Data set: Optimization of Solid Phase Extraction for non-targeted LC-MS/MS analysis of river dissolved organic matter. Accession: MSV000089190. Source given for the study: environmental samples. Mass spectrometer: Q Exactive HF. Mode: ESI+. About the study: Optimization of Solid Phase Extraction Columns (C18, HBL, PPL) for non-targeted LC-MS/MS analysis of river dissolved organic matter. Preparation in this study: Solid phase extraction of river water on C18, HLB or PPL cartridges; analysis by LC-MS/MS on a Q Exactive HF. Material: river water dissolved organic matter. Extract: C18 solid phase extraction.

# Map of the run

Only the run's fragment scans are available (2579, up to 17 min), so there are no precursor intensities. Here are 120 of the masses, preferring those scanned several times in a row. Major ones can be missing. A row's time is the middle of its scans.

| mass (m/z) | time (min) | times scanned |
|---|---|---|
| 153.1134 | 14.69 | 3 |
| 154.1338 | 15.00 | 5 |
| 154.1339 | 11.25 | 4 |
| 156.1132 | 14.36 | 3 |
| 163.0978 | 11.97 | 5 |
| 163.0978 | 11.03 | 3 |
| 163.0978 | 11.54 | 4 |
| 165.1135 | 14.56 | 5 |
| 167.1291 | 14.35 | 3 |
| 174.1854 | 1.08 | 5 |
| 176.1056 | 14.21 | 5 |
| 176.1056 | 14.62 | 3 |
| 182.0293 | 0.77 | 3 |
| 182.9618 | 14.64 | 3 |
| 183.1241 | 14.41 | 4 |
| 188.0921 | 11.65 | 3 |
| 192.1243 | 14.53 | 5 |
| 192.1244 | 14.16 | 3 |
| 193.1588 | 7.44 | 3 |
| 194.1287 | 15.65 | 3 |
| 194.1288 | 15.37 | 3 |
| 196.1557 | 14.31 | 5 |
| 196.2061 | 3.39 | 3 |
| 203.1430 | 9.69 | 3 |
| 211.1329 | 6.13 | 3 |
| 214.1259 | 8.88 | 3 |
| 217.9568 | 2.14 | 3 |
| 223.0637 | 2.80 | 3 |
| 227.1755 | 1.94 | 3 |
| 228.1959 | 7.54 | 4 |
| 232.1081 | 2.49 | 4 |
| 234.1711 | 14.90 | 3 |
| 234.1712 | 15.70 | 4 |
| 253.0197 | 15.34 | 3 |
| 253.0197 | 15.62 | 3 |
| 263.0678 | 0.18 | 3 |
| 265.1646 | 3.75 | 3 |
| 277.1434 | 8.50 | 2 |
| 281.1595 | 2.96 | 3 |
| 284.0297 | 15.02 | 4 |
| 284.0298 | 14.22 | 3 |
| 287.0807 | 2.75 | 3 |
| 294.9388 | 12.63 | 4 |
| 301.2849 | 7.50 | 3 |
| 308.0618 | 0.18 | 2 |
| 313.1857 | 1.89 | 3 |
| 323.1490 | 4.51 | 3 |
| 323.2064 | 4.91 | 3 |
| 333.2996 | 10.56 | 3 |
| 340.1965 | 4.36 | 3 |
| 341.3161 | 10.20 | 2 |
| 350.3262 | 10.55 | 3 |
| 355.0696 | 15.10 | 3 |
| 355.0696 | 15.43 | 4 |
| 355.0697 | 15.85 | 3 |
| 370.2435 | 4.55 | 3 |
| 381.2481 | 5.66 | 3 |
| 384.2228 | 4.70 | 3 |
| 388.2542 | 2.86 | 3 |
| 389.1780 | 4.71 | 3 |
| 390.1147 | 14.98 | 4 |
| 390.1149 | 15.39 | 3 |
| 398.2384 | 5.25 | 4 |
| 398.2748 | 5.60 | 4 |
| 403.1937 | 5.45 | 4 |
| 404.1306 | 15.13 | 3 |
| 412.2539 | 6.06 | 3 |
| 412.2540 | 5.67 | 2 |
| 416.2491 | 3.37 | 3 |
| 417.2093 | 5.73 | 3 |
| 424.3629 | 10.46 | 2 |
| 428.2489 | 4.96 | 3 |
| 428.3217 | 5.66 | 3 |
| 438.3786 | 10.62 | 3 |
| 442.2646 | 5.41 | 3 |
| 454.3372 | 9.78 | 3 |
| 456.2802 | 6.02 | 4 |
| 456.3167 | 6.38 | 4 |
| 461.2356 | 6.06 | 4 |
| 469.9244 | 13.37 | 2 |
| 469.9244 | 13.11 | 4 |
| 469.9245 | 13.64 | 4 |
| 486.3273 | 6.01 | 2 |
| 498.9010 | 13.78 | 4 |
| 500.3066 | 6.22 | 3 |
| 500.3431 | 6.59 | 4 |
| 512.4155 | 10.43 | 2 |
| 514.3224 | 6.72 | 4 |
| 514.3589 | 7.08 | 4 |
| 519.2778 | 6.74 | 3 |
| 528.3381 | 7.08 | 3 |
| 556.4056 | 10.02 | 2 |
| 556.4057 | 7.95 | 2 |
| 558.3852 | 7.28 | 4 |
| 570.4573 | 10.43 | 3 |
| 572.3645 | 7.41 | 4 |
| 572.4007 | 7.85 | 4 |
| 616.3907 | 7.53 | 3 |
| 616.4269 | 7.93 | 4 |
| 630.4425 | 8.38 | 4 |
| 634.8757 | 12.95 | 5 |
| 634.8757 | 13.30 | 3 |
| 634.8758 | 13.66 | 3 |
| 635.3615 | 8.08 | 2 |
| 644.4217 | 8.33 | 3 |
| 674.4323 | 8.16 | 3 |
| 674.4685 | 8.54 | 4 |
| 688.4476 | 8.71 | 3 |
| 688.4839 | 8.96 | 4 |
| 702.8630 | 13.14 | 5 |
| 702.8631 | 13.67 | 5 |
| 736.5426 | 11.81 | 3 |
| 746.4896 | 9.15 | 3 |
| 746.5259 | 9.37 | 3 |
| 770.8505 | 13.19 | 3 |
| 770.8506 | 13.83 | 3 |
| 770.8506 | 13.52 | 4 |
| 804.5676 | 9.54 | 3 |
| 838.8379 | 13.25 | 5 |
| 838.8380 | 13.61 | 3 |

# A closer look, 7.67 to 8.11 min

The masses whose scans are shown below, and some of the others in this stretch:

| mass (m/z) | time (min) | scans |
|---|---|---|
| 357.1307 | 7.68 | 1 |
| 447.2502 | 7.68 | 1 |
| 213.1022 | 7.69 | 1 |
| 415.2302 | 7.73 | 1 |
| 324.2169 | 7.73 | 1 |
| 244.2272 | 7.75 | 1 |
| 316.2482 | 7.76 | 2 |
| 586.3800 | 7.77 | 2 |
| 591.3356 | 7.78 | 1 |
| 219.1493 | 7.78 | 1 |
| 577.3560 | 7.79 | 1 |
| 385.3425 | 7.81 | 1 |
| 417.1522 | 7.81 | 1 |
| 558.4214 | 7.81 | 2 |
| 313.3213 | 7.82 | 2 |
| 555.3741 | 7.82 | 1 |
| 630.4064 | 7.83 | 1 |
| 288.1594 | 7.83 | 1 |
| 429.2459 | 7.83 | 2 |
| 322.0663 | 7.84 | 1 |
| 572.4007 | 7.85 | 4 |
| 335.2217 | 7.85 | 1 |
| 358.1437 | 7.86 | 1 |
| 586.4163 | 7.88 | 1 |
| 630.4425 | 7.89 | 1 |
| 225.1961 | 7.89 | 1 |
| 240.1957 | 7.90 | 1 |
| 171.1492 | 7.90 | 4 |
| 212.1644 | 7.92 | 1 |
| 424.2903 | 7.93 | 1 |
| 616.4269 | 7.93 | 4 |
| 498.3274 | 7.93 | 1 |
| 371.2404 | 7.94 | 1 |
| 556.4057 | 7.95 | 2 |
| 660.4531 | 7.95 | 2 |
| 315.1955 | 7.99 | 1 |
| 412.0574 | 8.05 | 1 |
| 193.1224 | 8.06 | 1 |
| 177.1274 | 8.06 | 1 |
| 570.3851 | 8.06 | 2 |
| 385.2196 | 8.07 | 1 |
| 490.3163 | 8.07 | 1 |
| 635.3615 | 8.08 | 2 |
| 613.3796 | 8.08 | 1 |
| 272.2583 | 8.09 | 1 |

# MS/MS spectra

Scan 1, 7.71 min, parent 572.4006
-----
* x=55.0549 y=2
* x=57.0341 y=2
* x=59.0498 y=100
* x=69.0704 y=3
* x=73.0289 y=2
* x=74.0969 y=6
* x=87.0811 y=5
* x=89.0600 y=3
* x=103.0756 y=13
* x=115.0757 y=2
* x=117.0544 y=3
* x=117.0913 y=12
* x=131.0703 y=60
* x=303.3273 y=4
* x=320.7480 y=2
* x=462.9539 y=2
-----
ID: Likely formula C27H54O11 ([M+NH4]+, ion C27H58NO11+).
Fragment ions:
  59.0498: C3H7O+
  87.0811: C5H11O+
  103.0756: C5H11O2+
  117.0913: C6H13O2+
  131.0703: C6H11O3+
Candidates for C27H54O11 [M+NH4]+, with the chance of each:
  CC(O)COC(C)COC(C)COC(C)COC(C)COC(C)COC(C)COC(C)COC(C)C(=O)O (in silico) 10%
  CC(O)COC(C)COC(C)COC(C)C(=O)OC(C)COC(C)COC(C)COC(C)COC(C)CO 8%
  CC(O)COC(C)COC(C)COC(C)COC(C)COC(C)COC(C)COC(C)COCCC(=O)O 7%
  something else 75%

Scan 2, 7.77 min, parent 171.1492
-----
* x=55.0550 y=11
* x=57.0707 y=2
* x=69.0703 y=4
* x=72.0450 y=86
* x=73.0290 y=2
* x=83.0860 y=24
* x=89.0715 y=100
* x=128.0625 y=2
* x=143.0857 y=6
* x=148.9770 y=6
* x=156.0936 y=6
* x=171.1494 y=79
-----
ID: Likely formula C9H18N2O ([M+H]+, ion C9H19N2O+).
Fragment ions:
  55.0550: C4H7+
  69.0703: C5H9+
  72.0450: C3H6NO+ (loss of C6H13N)
  83.0860: C6H11+ (loss of C3H8N2O)
  89.0715: C3H9N2O+ (loss of C6H10)
  171.1494: C9H19N2O+ precursor
Candidates for C9H18N2O [M+H]+, with the chance of each:
  3-Cyclohexyl-1,1-dimethylurea, CN(C)C(=O)NC1CCCCC1 24%
  something else 76%

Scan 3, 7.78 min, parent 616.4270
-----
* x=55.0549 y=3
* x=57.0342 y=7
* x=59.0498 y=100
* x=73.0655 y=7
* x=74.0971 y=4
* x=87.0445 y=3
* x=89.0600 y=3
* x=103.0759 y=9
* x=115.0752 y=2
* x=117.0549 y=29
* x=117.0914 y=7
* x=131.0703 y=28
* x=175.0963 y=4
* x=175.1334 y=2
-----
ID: Likely formula C29H58O12 ([M+NH4]+, ion C29H62NO12+).
Fragment ions:
  57.0342: C3H5O+
  59.0498: C3H7O+
  73.0655: C4H9O+
  103.0759: C5H11O2+
  117.0549: C5H9O3+
  117.0914: C6H13O2+
  131.0703: C6H11O3+
Candidates for C29H58O12 [M+NH4]+, with the chance of each:
  CC(O)COC(C)COC(C)COC(C)COC(C)COC(C)COC(C)COC(C)COC(C)COCC(=O)O (in silico) 14%
  CC(CO)OCC(C)OCC(C)OCC(C)OCC(C)OCC(C)OCC(C)OCC(C)OCC(C)OCC(=O)O (in silico) 4%
  something else 82%

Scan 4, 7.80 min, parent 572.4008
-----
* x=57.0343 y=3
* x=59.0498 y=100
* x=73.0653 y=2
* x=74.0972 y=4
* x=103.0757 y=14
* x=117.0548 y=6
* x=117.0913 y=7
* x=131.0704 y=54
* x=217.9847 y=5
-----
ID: Likely formula C27H54O11 ([M+NH4]+, ion C27H58NO11+).
Fragment ions:
  59.0498: C3H7O+
  103.0757: C5H11O2+
  117.0548: C5H9O3+
  117.0913: C6H13O2+
  131.0704: C6H11O3+
Candidates for C27H54O11 [M+NH4]+, with the chance of each:
  CC(O)COC(C)COC(C)COC(C)COC(C)COC(C)COC(C)COC(C)COC(C)C(=O)O (in silico) 10%
  CC(O)COC(C)COC(C)COC(C)C(=O)OC(C)COC(C)COC(C)COC(C)COC(C)CO 8%
  CC(O)COC(C)COC(C)COC(C)COC(C)COC(C)COC(C)COC(C)COCCC(=O)O 7%
  something else 75%

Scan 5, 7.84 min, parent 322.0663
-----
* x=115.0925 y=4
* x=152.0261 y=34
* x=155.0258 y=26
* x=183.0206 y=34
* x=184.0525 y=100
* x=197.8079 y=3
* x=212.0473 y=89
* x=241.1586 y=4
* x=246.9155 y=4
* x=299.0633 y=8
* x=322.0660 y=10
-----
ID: Neutral formula C16H16ClNO2S ([M+H]+); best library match Clopidogrel, SMILES COC(=O)C(c1ccccc1Cl)N1CCc2sccc2C1. Isomers are not excluded. Class: Carboxylic acids and derivatives.
Fragment ions:
  152.0261: C8H7ClN+
  155.0258: C8H8ClO+
  183.0206: C9H8ClO2+ (piece *C(C(=O)OC)c1ccccc1Cl)
  184.0525: C9H11ClNO+
  212.0473: C10H11ClNO2+
  322.0660: C16H17ClNO2S+ precursor

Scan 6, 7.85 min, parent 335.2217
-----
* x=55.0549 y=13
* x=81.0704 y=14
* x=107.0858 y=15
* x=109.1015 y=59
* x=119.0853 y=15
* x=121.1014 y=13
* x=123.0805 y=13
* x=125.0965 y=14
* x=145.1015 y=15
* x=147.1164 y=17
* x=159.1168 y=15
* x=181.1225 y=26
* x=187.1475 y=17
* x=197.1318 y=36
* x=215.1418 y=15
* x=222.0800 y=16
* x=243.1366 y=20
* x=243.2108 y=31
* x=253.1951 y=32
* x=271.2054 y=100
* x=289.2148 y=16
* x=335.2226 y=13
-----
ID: Likely formula C20H30O4 ([M+H]+, ion C20H31O4+).
Fragment ions:
  55.0549: C4H7+
  81.0704: C6H9+
  107.0858: C8H11+
  109.1015: C8H13+
  119.0853: C9H11+
  121.1014: C9H13+
  123.0805: C8H11O+
  125.0965: C8H13O+
  145.1015: C11H13+
  147.1164: C11H15+
  159.1168: C12H15+
  181.1225: C11H17O2+
  187.1475: C14H19+
  243.2108: C18H27+ (loss of C2H4O4)
  253.1951: C19H25+
  271.2054: C19H27O+ (loss of CH2O2 + H2O)
  335.2226: C20H31O4+ precursor
Candidates for C20H30O4 [M+H]+, with the chance of each:
  C=CC1(C)CC(O)C2(CCC3C(C)(C(=O)O)CCCC3(C)C2=O)C1 7%
  CC(C)C1(O)C=C2C(=O)CC3C(C)(C(=O)O)CCCC3(C)C2CC1 3%
  something else 90%

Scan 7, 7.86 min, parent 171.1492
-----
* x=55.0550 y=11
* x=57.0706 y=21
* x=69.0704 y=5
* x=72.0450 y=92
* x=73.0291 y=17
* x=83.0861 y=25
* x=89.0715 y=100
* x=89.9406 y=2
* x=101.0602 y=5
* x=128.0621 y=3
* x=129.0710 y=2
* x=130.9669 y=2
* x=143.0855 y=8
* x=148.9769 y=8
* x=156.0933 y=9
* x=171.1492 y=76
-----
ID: [M+H]+ of C9H18N2O, probably 3-Cyclohexyl-1,1-dimethylurea, CN(C)C(=O)NC1CCCCC1.
Fragment ions:
  55.0550: C4H7+
  57.0706: C4H9+
  69.0704: C5H9+
  72.0450: C3H6NO+ (loss of C6H13N)
  83.0861: C6H11+ (piece *C1CCCCC1)
  89.0715: C3H9N2O+ (loss of C6H10)
  171.1492: C9H19N2O+ precursor
Candidates for C9H18N2O [M+H]+, with the chance of each:
  3-Cyclohexyl-1,1-dimethylurea, CN(C)C(=O)NC1CCCCC1 71%
  something else 29%

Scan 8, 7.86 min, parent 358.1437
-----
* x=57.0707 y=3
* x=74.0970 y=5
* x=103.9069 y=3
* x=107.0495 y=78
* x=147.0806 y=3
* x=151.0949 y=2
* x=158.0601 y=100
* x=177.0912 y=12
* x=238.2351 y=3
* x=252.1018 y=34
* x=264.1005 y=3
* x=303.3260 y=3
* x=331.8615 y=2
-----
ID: Likely formula C23H19NO3 ([M+H]+, ion C23H20NO3+).
Fragment ions:
  107.0495: C7H7O+
  158.0601: C10H8NO+
  177.0912: C11H13O2+
  252.1018: C16H14NO2+

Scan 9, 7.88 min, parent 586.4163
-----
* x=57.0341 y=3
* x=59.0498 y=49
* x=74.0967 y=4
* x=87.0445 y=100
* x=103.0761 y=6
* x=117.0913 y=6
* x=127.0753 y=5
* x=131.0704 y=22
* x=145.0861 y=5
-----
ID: Ion formula probably C28H60NO11+.
Fragment ions:
  59.0498: C3H7O+
  87.0445: C4H7O2+
  103.0761: C5H11O2+
  117.0913: C6H13O2+
  127.0753: C7H11O2+
  131.0704: C6H11O3+
  145.0861: C7H13O3+

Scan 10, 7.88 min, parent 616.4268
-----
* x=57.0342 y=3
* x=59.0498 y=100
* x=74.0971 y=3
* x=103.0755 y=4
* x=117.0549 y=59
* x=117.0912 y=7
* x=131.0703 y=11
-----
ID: Likely formula C29H58O12 ([M+NH4]+, ion C29H62NO12+).
Fragment ions:
  59.0498: C3H7O+
  117.0549: C5H9O3+
  117.0912: C6H13O2+
  131.0703: C6H11O3+
Candidates for C29H58O12 [M+NH4]+, with the chance of each:
  CC(O)COC(C)COC(C)COC(C)COC(C)COC(C)COC(C)COC(C)COC(C)COCC(=O)O (in silico) 14%
  CC(CO)OCC(C)OCC(C)OCC(C)OCC(C)OCC(C)OCC(C)OCC(C)OCC(C)OCC(=O)O (in silico) 4%
  something else 82%

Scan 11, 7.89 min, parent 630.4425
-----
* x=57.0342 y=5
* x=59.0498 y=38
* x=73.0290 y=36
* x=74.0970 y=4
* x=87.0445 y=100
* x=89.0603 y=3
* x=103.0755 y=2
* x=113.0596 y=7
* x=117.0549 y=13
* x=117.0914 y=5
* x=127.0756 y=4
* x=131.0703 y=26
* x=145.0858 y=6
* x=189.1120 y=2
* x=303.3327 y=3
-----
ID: Likely formula C30H60O12 ([M+NH4]+, ion C30H64NO12+).
Fragment ions:
  57.0342: C3H5O+
  59.0498: C3H7O+
  73.0290: C3H5O2+
  87.0445: C4H7O2+
  113.0596: C6H9O2+
  117.0549: C5H9O3+
  117.0914: C6H13O2+
  131.0703: C6H11O3+
  145.0858: C7H13O3+
Candidates for C30H60O12 [M+NH4]+, with the chance of each:
  CC(O)COC(C)COC(C)COC(C)COC(C)COC(C)COC(C)COC(C)COC(C)COCCC(=O)O 6%
  CCCCCCCCOCCOCCOCCOCCOCCOCCOCCOCCOCCOCCC(=O)OC 5%
  something else 89%

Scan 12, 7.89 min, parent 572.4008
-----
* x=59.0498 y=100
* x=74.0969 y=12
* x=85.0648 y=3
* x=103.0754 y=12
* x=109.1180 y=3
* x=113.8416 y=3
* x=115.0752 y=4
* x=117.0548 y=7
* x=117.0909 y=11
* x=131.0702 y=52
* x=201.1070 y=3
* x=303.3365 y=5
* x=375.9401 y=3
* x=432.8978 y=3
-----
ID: Likely formula C27H54O11 ([M+NH4]+, ion C27H58NO11+).
Fragment ions:
  59.0498: C3H7O+
  103.0754: C5H11O2+
  117.0548: C5H9O3+
  117.0909: C6H13O2+
  131.0702: C6H11O3+
Candidates for C27H54O11 [M+NH4]+, with the chance of each:
  CC(O)COC(C)COC(C)COC(C)COC(C)COC(C)COC(C)COC(C)COC(C)C(=O)O (in silico) 10%
  CC(O)COC(C)COC(C)COC(C)C(=O)OC(C)COC(C)COC(C)COC(C)COC(C)CO 8%
  CC(O)COC(C)COC(C)COC(C)COC(C)COC(C)COC(C)COC(C)COCCC(=O)O 7%
  something else 75%

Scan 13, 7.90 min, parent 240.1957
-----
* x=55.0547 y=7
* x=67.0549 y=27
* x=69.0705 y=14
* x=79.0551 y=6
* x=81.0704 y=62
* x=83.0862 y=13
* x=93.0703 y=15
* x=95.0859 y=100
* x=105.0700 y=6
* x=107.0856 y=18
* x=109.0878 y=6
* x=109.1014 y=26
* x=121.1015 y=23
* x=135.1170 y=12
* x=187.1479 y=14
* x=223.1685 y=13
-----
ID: The ion is C14H26NO2+.
Fragment ions:
  55.0547: C4H7+
  67.0549: C5H7+
  69.0705: C5H9+
  79.0551: C6H7+
  81.0704: C6H9+
  83.0862: C6H11+
  93.0703: C7H9+
  95.0859: C7H11+
  105.0700: C8H9+
  107.0856: C8H11+
  109.1014: C8H13+
  121.1015: C9H13+
  135.1170: C10H15+
  187.1479: C14H19+ (loss of 2 H2O + NH3)
  223.1685: C14H23O2+ (loss of NH3)

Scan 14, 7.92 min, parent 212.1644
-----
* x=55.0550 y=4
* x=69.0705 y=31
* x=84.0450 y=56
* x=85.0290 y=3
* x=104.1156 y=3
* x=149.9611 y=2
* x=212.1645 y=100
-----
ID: The ion is C12H22NO2+.
Fragment ions:
  55.0550: C4H7+
  69.0705: C5H9+
  84.0450: C4H6NO+
  85.0290: C4H5O2+
  212.1645: C12H22NO2+ precursor

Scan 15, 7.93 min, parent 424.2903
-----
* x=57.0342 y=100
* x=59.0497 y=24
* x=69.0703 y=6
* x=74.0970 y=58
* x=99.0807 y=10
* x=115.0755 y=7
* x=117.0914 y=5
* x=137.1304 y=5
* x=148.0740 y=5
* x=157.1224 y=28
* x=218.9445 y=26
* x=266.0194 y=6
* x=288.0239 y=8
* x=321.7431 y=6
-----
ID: Ion formula probably C20H42NO8+.
Fragment ions:
  57.0342: C3H5O+
  59.0497: C3H7O+
  69.0703: C5H9+
  99.0807: C6H11O+
  115.0755: C6H11O2+
  117.0914: C6H13O2+
  157.1224: C9H17O2+

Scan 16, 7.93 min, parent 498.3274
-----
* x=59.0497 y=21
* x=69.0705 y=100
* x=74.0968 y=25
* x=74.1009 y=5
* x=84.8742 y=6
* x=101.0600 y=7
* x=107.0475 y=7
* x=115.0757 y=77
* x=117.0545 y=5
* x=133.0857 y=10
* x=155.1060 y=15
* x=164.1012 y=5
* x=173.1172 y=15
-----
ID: Ion formula probably C23H48NO10+.
Fragment ions:
  59.0497: C3H7O+
  69.0705: C5H9+
  101.0600: C5H9O2+
  115.0757: C6H11O2+
  117.0545: C5H9O3+
  133.0857: C6H13O3+
  155.1060: C9H15O2+
  173.1172: C9H17O3+

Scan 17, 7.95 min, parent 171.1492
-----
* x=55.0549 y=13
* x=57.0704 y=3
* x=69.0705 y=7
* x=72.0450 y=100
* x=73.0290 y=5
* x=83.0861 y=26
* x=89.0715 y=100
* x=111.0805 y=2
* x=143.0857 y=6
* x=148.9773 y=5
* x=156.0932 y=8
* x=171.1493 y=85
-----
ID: Likely formula C9H18N2O ([M+H]+, ion C9H19N2O+).
Fragment ions:
  55.0549: C4H7+
  69.0705: C5H9+
  72.0450: C3H6NO+ (loss of C6H13N)
  83.0861: C6H11+ (loss of C3H8N2O)
  89.0715: C3H9N2O+ (loss of C6H10)
  171.1493: C9H19N2O+ precursor
Candidates for C9H18N2O [M+H]+, with the chance of each:
  3-Cyclohexyl-1,1-dimethylurea, CN(C)C(=O)NC1CCCCC1 24%
  something else 76%

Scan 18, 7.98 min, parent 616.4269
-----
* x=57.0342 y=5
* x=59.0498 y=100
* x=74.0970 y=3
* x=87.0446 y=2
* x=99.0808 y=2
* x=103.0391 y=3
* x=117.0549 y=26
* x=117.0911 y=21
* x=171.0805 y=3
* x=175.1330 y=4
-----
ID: Likely formula C29H58O12 ([M+NH4]+, ion C29H62NO12+).
Fragment ions:
  57.0342: C3H5O+
  59.0498: C3H7O+
  117.0549: C5H9O3+
  117.0911: C6H13O2+
Candidates for C29H58O12 [M+NH4]+, with the chance of each:
  CC(O)COC(C)COC(C)COC(C)COC(C)COC(C)COC(C)COC(C)COC(C)COCC(=O)O (in silico) 14%
  CC(CO)OCC(C)OCC(C)OCC(C)OCC(C)OCC(C)OCC(C)OCC(C)OCC(C)OCC(=O)O (in silico) 4%
  something else 82%

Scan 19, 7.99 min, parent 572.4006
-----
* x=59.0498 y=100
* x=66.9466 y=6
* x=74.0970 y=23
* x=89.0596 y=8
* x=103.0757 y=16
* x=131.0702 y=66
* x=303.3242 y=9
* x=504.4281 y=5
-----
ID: The ion is C27H58NO11+.
Fragment ions:
  59.0498: C3H7O+
  89.0596: C4H9O2+
  103.0757: C5H11O2+
  131.0702: C6H11O3+

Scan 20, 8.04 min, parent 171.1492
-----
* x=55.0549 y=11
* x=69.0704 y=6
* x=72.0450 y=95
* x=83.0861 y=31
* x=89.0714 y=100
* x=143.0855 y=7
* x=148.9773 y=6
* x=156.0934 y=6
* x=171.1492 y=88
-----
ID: Likely formula C9H18N2O ([M+H]+, ion C9H19N2O+).
Fragment ions:
  55.0549: C4H7+
  69.0704: C5H9+
  72.0450: C3H6NO+ (loss of C6H13N)
  83.0861: C6H11+ (loss of C3H8N2O)
  89.0714: C3H9N2O+ (loss of C6H10)
  171.1492: C9H19N2O+ precursor
Candidates for C9H18N2O [M+H]+, with the chance of each:
  3-Cyclohexyl-1,1-dimethylurea, CN(C)C(=O)NC1CCCCC1 24%
  something else 76%

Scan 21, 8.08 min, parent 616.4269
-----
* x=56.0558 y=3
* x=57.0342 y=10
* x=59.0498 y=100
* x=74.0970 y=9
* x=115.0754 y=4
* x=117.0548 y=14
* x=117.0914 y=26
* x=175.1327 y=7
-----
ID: Likely formula C29H58O12 ([M+NH4]+, ion C29H62NO12+).
Fragment ions:
  57.0342: C3H5O+
  59.0498: C3H7O+
  117.0548: C5H9O3+
  117.0914: C6H13O2+
  175.1327: C9H19O3+
Candidates for C29H58O12 [M+NH4]+, with the chance of each:
  CC(O)COC(C)COC(C)COC(C)COC(C)COC(C)COC(C)COC(C)COC(C)COCC(=O)O (in silico) 14%
  CC(CO)OCC(C)OCC(C)OCC(C)OCC(C)OCC(C)OCC(C)OCC(C)OCC(C)OCC(=O)O (in silico) 4%
  something else 82%

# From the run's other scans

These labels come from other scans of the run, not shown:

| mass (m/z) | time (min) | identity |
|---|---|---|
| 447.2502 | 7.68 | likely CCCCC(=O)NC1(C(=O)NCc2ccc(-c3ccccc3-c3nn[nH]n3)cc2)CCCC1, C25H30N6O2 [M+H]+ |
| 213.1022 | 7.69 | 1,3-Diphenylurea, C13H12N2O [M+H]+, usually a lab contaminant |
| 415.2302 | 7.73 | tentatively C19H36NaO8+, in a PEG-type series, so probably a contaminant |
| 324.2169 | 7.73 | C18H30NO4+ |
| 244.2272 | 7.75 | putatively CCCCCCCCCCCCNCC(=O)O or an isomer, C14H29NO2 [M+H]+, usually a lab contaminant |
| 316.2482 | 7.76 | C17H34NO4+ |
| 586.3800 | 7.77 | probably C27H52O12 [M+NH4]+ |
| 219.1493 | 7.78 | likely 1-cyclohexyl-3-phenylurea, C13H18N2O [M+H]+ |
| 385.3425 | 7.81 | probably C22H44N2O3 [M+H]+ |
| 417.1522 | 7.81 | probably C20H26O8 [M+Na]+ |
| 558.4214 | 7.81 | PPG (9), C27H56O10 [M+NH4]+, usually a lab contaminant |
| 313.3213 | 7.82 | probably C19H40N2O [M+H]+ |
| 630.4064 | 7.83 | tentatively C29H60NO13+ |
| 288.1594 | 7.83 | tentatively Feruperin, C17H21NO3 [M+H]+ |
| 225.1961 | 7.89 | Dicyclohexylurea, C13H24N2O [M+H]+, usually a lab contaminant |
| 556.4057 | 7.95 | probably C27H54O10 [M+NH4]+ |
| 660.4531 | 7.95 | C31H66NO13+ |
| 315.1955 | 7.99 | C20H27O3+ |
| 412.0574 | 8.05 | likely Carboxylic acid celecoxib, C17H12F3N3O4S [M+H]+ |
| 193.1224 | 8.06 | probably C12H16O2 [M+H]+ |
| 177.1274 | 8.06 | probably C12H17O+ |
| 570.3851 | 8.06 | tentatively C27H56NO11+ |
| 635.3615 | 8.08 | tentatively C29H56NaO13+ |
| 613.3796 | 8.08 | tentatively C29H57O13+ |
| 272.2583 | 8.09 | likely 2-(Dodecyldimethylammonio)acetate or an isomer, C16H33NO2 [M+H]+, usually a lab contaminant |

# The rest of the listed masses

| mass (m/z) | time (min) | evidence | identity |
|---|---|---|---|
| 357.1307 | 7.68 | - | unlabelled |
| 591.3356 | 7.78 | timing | probably [M+Na]+ of the molecule that gives 586.3800 (C27H52O12) |
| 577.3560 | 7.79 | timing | probably [M+Na]+ of the molecule that gives 572.4007 (C27H54O11) |
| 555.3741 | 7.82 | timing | probably [M+H]+ of the molecule that gives 572.4007 (C27H54O11) |
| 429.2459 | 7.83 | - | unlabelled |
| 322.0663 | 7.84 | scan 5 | putatively Clopidogrel, C16H16ClNO2S [M+H]+ |
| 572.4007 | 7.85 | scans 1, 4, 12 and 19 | probably C27H54O11 [M+NH4]+ |
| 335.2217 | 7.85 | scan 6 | probably C20H30O4 [M+H]+ |
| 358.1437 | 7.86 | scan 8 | probably C23H19NO3 [M+H]+ |
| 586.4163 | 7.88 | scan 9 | tentatively C28H60NO11+ |
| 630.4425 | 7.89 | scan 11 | probably C30H60O12 [M+NH4]+ |
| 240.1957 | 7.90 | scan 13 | C14H26NO2+ |
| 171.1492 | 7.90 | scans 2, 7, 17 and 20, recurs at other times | likely 3-Cyclohexyl-1,1-dimethylurea, C9H18N2O [M+H]+ (perhaps background, or a peak's tail) |
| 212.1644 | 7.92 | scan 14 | C12H22NO2+ |
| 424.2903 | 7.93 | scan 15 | tentatively C20H42NO8+ |
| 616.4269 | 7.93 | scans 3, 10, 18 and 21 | probably C29H58O12 [M+NH4]+ |
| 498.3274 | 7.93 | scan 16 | tentatively C23H48NO10+ |
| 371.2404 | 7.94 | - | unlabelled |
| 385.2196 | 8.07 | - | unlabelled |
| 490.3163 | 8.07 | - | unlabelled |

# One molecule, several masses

- At 7.77 min, 2 masses probably come from one molecule, C27H52O12: 586.3800 [M+NH4]+ and 591.3356 [M+Na]+.
- At 7.85 min, 3 masses probably come from one molecule, C27H54O11: 572.4007 [M+NH4]+, 555.3741 [M+H]+ and 577.3560 [M+Na]+.